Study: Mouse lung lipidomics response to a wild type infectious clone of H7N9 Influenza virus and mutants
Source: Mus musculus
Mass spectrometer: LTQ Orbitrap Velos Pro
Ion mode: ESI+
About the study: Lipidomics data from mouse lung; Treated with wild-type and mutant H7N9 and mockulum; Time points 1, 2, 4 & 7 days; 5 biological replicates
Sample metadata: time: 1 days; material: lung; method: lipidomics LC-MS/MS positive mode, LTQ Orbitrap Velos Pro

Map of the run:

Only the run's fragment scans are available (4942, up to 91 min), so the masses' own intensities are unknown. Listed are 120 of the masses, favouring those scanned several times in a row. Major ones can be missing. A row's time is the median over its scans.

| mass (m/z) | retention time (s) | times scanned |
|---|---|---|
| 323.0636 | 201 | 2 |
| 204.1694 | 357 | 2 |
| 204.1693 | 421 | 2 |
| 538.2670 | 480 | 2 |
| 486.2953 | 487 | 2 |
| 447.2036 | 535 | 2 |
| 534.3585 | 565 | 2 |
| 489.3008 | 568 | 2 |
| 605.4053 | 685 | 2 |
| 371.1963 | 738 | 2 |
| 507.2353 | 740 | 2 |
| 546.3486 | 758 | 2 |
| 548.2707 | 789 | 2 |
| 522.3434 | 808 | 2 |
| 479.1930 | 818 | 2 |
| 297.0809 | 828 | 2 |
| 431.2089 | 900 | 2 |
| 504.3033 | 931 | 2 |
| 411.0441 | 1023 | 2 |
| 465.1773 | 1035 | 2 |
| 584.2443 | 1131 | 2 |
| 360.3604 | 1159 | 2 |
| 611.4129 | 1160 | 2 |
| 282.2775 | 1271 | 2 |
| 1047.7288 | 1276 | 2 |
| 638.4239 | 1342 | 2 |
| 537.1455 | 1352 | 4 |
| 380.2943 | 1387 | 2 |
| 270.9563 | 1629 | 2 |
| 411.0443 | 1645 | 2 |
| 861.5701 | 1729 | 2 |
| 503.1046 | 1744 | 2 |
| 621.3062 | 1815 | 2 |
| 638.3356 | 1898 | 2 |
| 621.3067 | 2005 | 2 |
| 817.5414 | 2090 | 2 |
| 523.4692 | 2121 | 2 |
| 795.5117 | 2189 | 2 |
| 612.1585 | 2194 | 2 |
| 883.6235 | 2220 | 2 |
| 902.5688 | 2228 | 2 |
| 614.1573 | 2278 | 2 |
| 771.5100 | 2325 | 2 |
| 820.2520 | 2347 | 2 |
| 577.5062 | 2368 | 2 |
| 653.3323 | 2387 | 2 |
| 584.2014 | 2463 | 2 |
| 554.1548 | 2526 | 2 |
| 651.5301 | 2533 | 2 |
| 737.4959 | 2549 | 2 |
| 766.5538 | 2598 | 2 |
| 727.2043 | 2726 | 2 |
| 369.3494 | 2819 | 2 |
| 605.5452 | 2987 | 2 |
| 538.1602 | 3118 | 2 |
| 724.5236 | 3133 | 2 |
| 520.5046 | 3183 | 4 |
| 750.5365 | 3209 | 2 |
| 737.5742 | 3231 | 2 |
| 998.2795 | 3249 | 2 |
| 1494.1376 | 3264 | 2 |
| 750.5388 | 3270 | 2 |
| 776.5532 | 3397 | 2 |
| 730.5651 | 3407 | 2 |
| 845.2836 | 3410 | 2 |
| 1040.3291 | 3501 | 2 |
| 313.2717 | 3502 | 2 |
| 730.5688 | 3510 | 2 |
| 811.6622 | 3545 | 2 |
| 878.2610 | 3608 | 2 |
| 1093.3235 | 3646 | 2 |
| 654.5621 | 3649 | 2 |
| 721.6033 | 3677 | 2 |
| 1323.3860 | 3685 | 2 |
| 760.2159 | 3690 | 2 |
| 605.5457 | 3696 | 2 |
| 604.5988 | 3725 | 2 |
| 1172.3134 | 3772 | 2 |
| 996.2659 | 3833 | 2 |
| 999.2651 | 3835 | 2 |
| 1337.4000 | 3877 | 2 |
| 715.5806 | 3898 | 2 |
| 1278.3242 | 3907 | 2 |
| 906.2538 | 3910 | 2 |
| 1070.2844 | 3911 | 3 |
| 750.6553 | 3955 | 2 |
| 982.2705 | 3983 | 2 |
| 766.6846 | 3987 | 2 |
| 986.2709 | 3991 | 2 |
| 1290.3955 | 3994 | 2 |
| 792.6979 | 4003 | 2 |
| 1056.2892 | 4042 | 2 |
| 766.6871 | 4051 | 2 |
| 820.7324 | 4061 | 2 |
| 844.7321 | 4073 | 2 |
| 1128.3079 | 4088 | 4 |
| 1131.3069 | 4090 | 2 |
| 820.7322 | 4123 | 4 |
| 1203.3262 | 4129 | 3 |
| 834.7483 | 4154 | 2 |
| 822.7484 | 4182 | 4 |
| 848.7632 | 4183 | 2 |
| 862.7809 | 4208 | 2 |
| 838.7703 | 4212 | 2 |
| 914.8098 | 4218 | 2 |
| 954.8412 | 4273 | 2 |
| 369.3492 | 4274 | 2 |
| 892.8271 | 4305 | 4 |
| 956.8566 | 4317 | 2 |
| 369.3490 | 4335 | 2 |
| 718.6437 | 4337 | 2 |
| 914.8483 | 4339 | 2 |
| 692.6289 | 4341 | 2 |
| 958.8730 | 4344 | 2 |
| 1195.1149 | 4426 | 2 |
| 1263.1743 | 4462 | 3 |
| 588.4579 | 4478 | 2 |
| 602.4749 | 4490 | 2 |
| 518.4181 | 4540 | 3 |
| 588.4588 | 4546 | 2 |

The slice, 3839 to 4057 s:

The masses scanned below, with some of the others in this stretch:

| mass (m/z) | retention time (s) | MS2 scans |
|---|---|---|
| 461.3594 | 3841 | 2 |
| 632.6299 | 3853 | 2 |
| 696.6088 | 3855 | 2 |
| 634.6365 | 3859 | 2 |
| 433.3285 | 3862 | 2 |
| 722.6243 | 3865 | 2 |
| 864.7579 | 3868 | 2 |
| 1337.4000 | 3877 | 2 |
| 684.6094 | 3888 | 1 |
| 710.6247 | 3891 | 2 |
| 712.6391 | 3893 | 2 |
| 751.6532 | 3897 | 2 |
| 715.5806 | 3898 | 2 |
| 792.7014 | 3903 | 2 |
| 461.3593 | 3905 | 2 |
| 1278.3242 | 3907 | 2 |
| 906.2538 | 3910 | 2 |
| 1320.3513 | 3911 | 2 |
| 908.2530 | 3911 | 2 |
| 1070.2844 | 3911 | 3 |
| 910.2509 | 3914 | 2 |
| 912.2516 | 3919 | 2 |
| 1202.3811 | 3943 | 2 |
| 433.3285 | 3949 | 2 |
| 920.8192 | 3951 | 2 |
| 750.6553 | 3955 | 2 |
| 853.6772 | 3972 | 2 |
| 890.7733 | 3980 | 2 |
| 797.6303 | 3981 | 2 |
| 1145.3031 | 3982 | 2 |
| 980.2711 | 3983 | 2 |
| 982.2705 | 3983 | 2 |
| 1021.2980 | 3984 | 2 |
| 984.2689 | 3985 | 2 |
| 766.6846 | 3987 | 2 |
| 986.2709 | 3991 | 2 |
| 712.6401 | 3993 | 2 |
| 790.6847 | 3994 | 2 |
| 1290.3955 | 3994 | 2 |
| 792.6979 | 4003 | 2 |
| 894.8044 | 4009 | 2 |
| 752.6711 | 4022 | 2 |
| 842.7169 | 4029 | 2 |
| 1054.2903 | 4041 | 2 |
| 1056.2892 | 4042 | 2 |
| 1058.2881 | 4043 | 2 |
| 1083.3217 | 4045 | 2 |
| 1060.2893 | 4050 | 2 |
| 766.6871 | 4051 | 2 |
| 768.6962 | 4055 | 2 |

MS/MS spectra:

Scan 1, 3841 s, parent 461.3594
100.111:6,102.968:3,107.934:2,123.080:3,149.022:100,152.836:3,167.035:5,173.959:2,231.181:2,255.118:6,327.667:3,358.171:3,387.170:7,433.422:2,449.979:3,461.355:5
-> C29H49O4+; most likely C29H48O4 as [M+H]+. No structure assigned. Likely class: Benzene and substituted derivatives.
Fragment ions: 149.022 C8H5O3+
Possible structures for C29H48O4 [M+H]+ (probability): 1-O-decyl 2-O-undecyl benzene-1,2-dicarboxylate, CCCCCCCCCCCOC(=O)c1ccccc1C(=O)OCCCCCCCCCC 0.16; 2-henicosoxycarbonylbenzoic acid, CCCCCCCCCCCCCCCCCCCCCOC(=O)c1ccccc1C(=O)O 0.10; 2-O-heptan-2-yl 1-O-tetradecyl benzene-1,2-dicarboxylate, CCCCCCCCCCCCCCOC(=O)c1ccccc1C(=O)OC(C)CCCCC 0.03; other 0.71

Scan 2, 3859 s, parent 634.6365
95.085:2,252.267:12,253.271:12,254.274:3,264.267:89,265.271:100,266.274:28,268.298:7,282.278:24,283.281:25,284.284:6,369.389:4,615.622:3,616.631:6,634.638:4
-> Tentative composition C42H82NO2+. What was isolated is the M+2 isotope of that ion.

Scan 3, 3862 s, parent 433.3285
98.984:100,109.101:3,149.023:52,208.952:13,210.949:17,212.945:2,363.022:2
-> Tentative composition C27H45O4+. Much of the strong signal is not assigned to this ion.

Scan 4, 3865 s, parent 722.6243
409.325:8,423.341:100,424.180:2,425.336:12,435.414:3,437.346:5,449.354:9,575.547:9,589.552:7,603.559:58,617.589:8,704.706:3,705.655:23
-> Composition C44H84NO6+; not identified further. This scan alone may not settle the call. Much of the strong signal is not assigned to this ion.

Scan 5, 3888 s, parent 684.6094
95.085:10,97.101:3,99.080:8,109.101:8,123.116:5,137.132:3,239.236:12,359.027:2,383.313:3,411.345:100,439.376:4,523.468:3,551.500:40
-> [M+NH4]+ of TG 38:0, C41H78O6 (rule-based lipid annotation).
Fragment ions: 95.085 C7H11+; 99.080 C6H11O+; 109.101 C8H13+; 123.116 C9H15+; 239.236 C16H31O+; 411.345 C25H47O4+; 439.376 C27H51O4+; 551.500 C35H67O4+

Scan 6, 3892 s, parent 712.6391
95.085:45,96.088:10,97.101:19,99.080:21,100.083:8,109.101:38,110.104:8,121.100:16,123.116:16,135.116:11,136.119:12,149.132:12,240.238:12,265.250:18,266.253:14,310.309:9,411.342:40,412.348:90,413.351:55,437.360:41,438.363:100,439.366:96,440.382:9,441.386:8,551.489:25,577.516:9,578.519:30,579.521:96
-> Tentative composition C43H86NO6+.

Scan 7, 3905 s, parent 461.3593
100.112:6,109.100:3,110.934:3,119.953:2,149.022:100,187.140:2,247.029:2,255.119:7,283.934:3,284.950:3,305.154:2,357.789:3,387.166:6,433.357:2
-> C29H49O4+; most likely C29H48O4 as [M+H]+. No structure assigned. Likely class: Benzene and substituted derivatives.
Fragment ions: 149.022 C8H5O3+
Possible structures for C29H48O4 [M+H]+ (probability): 1-O-decyl 2-O-undecyl benzene-1,2-dicarboxylate, CCCCCCCCCCCOC(=O)c1ccccc1C(=O)OCCCCCCCCCC 0.16; 2-henicosoxycarbonylbenzoic acid, CCCCCCCCCCCCCCCCCCCCCOC(=O)c1ccccc1C(=O)O 0.10; 2-O-heptan-2-yl 1-O-tetradecyl benzene-1,2-dicarboxylate, CCCCCCCCCCCCCCOC(=O)c1ccccc1C(=O)OC(C)CCCCC 0.03; other 0.71

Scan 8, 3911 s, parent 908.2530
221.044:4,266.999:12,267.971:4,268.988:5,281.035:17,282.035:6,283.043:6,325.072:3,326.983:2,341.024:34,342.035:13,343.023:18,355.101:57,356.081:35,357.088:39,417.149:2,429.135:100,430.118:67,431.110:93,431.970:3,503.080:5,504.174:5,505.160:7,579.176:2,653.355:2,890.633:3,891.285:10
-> Reads as siloxane background ion. This scan alone may not settle the call.

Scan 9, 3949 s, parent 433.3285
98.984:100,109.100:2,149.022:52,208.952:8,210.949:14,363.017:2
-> Tentative composition C27H45O4+. Much of the strong signal is not assigned to this ion.

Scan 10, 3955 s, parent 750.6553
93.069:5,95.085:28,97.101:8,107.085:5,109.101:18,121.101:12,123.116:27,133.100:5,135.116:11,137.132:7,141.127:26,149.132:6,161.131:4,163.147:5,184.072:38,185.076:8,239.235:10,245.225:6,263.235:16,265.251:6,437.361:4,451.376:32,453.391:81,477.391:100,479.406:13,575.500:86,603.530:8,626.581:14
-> Level 3: TG 43:2 | C46H84O6 | [M+NH4]+.
Fragment ions: 93.069 C7H9+; 95.085 C7H11+; 97.101 C7H13+; 107.085 C8H11+; 109.101 C8H13+; 121.101 C9H13+; 123.116 C9H15+; 133.100 C10H13+; 135.116 C10H15+; 137.132 C10H17+; 141.127 C9H17O+; 149.132 C11H17+; 161.131 C12H17+; 163.147 C12H19+; 239.235 C16H31O+; 245.225 C18H29+; 263.235 C18H31O+; 265.251 C18H33O+; 437.361 C27H49O4+; 451.376 C28H51O4+; 453.391 C28H53O4+; 477.391 C30H53O4+; 479.406 C30H55O4+; 575.500 C37H67O4+; 603.530 C39H71O4+

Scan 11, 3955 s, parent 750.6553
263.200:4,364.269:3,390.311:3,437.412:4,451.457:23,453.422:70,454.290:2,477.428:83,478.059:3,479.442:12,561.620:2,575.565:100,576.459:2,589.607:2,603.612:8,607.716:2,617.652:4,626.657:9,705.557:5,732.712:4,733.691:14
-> Composition C46H88NO6+; not identified further. This scan alone may not settle the call.

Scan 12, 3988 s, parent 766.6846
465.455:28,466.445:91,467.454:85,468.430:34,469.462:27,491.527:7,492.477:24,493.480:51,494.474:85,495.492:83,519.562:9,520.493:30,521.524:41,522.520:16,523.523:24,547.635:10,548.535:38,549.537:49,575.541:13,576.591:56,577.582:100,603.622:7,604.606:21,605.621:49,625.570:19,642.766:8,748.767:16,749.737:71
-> Tentative composition C47H92NO6+. This scan alone may not settle the call.

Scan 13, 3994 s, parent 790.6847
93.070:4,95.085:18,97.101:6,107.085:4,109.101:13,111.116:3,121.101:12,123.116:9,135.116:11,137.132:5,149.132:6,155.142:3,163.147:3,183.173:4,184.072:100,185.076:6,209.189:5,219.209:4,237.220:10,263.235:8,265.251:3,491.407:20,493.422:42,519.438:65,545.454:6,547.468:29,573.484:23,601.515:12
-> Level 3: TG 46:3 | C49H88O6 | [M+NH4]+. Sum composition; the individual chains are not resolved.
Fragment ions: 95.085 C7H11+; 97.101 C7H13+; 109.101 C8H13+; 121.101 C9H13+; 123.116 C9H15+; 135.116 C10H15+; 137.132 C10H17+; 149.132 C11H17+; 209.189 C14H25O+; 237.220 C16H29O+; 263.235 C18H31O+; 491.407 C31H55O4+; 493.422 C31H57O4+; 519.438 C33H59O4+; 545.454 C35H61O4+; 547.468 C35H63O4+; 573.484 C37H65O4+; 601.515 C39H69O4+

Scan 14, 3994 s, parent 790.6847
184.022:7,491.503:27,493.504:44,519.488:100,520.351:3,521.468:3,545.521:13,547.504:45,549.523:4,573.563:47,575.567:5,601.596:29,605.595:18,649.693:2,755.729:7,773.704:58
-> Composition C49H92NO6+; not identified further. This scan alone may not settle the call.

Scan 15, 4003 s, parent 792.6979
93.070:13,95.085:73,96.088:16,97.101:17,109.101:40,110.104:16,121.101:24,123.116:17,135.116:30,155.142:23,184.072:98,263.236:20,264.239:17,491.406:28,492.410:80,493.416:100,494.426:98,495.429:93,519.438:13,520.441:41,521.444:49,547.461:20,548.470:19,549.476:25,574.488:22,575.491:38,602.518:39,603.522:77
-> Low-mass fragments fit 135.116 C10H15+, 123.116 C9H15+, 121.101 C9H13+, 109.101 C8H13+, 97.101 C7H13+, 95.085 C7H11+, 93.070 C7H9+.

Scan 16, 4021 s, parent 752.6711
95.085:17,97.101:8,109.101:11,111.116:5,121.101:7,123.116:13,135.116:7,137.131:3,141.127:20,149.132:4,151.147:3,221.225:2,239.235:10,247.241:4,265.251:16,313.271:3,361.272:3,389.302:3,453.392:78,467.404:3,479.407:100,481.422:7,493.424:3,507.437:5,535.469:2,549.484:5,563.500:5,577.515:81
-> [M+NH4]+ of TG 43:1, C46H86O6 (rule-based lipid annotation).
Fragment ions: 95.085 C7H11+; 97.101 C7H13+; 109.101 C8H13+; 111.116 C8H15+; 121.101 C9H13+; 123.116 C9H15+; 135.116 C10H15+; 141.127 C9H17O+; 149.132 C11H17+; 239.235 C16H31O+; 247.241 C18H31+; 265.251 C18H33O+; 453.392 C28H53O4+; 479.407 C30H55O4+; 481.422 C30H57O4+; 507.437 C32H59O4+; 549.484 C35H65O4+; 563.500 C36H67O4+; 577.515 C37H69O4+

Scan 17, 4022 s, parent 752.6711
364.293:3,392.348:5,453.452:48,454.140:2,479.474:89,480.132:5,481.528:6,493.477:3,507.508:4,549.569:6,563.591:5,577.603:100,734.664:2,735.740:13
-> Composition C46H90NO6+; not identified further. This scan alone may not settle the call.

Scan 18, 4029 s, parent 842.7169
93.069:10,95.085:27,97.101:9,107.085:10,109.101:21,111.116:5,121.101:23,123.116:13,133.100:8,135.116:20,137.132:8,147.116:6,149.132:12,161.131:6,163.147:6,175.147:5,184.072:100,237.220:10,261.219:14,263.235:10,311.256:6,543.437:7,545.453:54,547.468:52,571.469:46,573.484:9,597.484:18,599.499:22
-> Level 3: TG 50:5 | C53H92O6 | [M+NH4]+.
Fragment ions: 93.069 C7H9+; 95.085 C7H11+; 97.101 C7H13+; 107.085 C8H11+; 109.101 C8H13+; 111.116 C8H15+; 121.101 C9H13+; 123.116 C9H15+; 133.100 C10H13+; 135.116 C10H15+; 137.132 C10H17+; 147.116 C11H15+; 149.132 C11H17+; 161.131 C12H17+; 163.147 C12H19+; 175.147 C13H19+; 237.220 C16H29O+; 261.219 C18H29O+; 263.235 C18H31O+; 311.256 C19H35O3+; 543.437 C35H59O4+; 545.453 C35H61O4+; 547.468 C35H63O4+; 571.469 C37H63O4+; 573.484 C37H65O4+; 597.484 C39H65O4+; 599.499 C39H67O4+

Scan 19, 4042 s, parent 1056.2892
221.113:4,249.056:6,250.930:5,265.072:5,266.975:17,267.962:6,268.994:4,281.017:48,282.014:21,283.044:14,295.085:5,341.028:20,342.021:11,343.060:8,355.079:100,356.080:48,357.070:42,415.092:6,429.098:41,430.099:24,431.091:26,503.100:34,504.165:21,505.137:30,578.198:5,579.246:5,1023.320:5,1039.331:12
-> Reads as siloxane background ion. This scan alone may not settle the call.

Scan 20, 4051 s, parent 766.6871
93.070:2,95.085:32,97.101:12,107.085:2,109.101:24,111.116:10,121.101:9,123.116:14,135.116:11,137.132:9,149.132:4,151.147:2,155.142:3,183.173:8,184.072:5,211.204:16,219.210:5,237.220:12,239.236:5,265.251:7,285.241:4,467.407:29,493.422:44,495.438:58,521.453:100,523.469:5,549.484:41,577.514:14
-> Lipid: TG 44:1 (C47H88O6, [M+NH4]+).
Fragment ions: 95.085 C7H11+; 97.101 C7H13+; 109.101 C8H13+; 111.116 C8H15+; 121.101 C9H13+; 123.116 C9H15+; 135.116 C10H15+; 137.132 C10H17+; 149.132 C11H17+; 183.173 C12H23O+; 211.204 C14H27O+; 219.210 C16H27+; 237.220 C16H29O+; 239.236 C16H31O+; 265.251 C18H33O+; 467.407 C29H55O4+; 493.422 C31H57O4+; 495.438 C31H59O4+; 521.453 C33H61O4+; 523.469 C33H63O4+; 549.484 C35H65O4+; 577.514 C37H69O4+

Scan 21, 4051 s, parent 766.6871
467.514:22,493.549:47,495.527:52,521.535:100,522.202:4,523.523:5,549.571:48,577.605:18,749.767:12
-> Composition C47H92NO6+; not identified further. This scan alone may not settle the call.

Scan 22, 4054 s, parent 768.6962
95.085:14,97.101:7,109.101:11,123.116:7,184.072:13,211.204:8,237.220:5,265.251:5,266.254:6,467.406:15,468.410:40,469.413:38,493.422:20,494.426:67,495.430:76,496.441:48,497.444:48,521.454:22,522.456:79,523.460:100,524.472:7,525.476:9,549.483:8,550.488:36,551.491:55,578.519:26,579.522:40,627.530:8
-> Tentative composition C47H92NO6+. What was isolated is the M+2 isotope of that ion.

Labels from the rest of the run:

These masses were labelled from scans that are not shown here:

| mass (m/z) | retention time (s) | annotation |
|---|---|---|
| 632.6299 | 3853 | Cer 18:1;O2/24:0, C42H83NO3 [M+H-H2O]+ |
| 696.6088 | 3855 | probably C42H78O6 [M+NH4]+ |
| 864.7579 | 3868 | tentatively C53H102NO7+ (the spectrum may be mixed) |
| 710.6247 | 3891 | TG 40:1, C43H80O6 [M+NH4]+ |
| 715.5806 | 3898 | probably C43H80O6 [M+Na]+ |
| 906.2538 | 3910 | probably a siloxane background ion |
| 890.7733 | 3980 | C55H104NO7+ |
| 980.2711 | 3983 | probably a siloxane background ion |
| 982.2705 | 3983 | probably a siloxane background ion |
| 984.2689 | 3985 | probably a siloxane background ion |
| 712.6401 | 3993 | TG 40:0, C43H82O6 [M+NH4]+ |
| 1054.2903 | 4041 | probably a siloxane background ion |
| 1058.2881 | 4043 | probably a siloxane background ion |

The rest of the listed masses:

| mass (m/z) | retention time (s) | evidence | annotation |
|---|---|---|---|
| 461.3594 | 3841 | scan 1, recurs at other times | probably C29H48O4 [M+H]+ (perhaps background, or a peak's tail) |
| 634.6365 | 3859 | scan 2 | perhaps an isotope peak of C42H82NO2+ |
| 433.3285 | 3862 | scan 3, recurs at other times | tentatively C27H45O4+ (the spectrum may be mixed) (perhaps background, or a peak's tail) |
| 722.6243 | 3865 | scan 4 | probably C44H84NO6+ (the spectrum may be mixed) |
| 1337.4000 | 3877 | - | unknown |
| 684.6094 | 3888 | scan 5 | TG 38:0, C41H78O6 [M+NH4]+ |
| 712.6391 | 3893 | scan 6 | tentatively C43H86NO6+ |
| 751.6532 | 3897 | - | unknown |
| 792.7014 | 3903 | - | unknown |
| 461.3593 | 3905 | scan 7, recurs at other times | probably C29H48O4 [M+H]+ (perhaps background, or a peak's tail) |
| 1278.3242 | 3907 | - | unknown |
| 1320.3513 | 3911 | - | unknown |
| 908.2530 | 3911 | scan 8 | probably a siloxane background ion |
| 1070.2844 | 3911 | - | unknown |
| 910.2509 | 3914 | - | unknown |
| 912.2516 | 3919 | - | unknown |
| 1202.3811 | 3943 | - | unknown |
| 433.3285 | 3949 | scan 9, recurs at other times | tentatively C27H45O4+ (the spectrum may be mixed) (perhaps background, or a peak's tail) |
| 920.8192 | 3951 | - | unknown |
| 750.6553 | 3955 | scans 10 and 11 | TG 43:2, C46H84O6 [M+NH4]+ |
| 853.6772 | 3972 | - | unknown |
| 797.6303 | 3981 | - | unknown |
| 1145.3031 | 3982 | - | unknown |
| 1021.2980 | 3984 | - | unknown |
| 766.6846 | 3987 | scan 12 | tentatively C47H92NO6+ |
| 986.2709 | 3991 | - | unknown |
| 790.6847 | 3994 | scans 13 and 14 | TG 46:3, C49H88O6 [M+NH4]+ |
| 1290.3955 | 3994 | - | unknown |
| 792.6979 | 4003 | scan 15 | unknown |
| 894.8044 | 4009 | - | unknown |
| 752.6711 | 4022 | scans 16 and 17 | TG 43:1, C46H86O6 [M+NH4]+ |
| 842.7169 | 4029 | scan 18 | TG 50:5, C53H92O6 [M+NH4]+ |
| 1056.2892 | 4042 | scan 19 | probably a siloxane background ion |
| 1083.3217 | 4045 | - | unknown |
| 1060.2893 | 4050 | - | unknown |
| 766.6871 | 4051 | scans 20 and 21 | TG 44:1, C47H88O6 [M+NH4]+ |
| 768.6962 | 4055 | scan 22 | perhaps an isotope peak of C47H92NO6+ |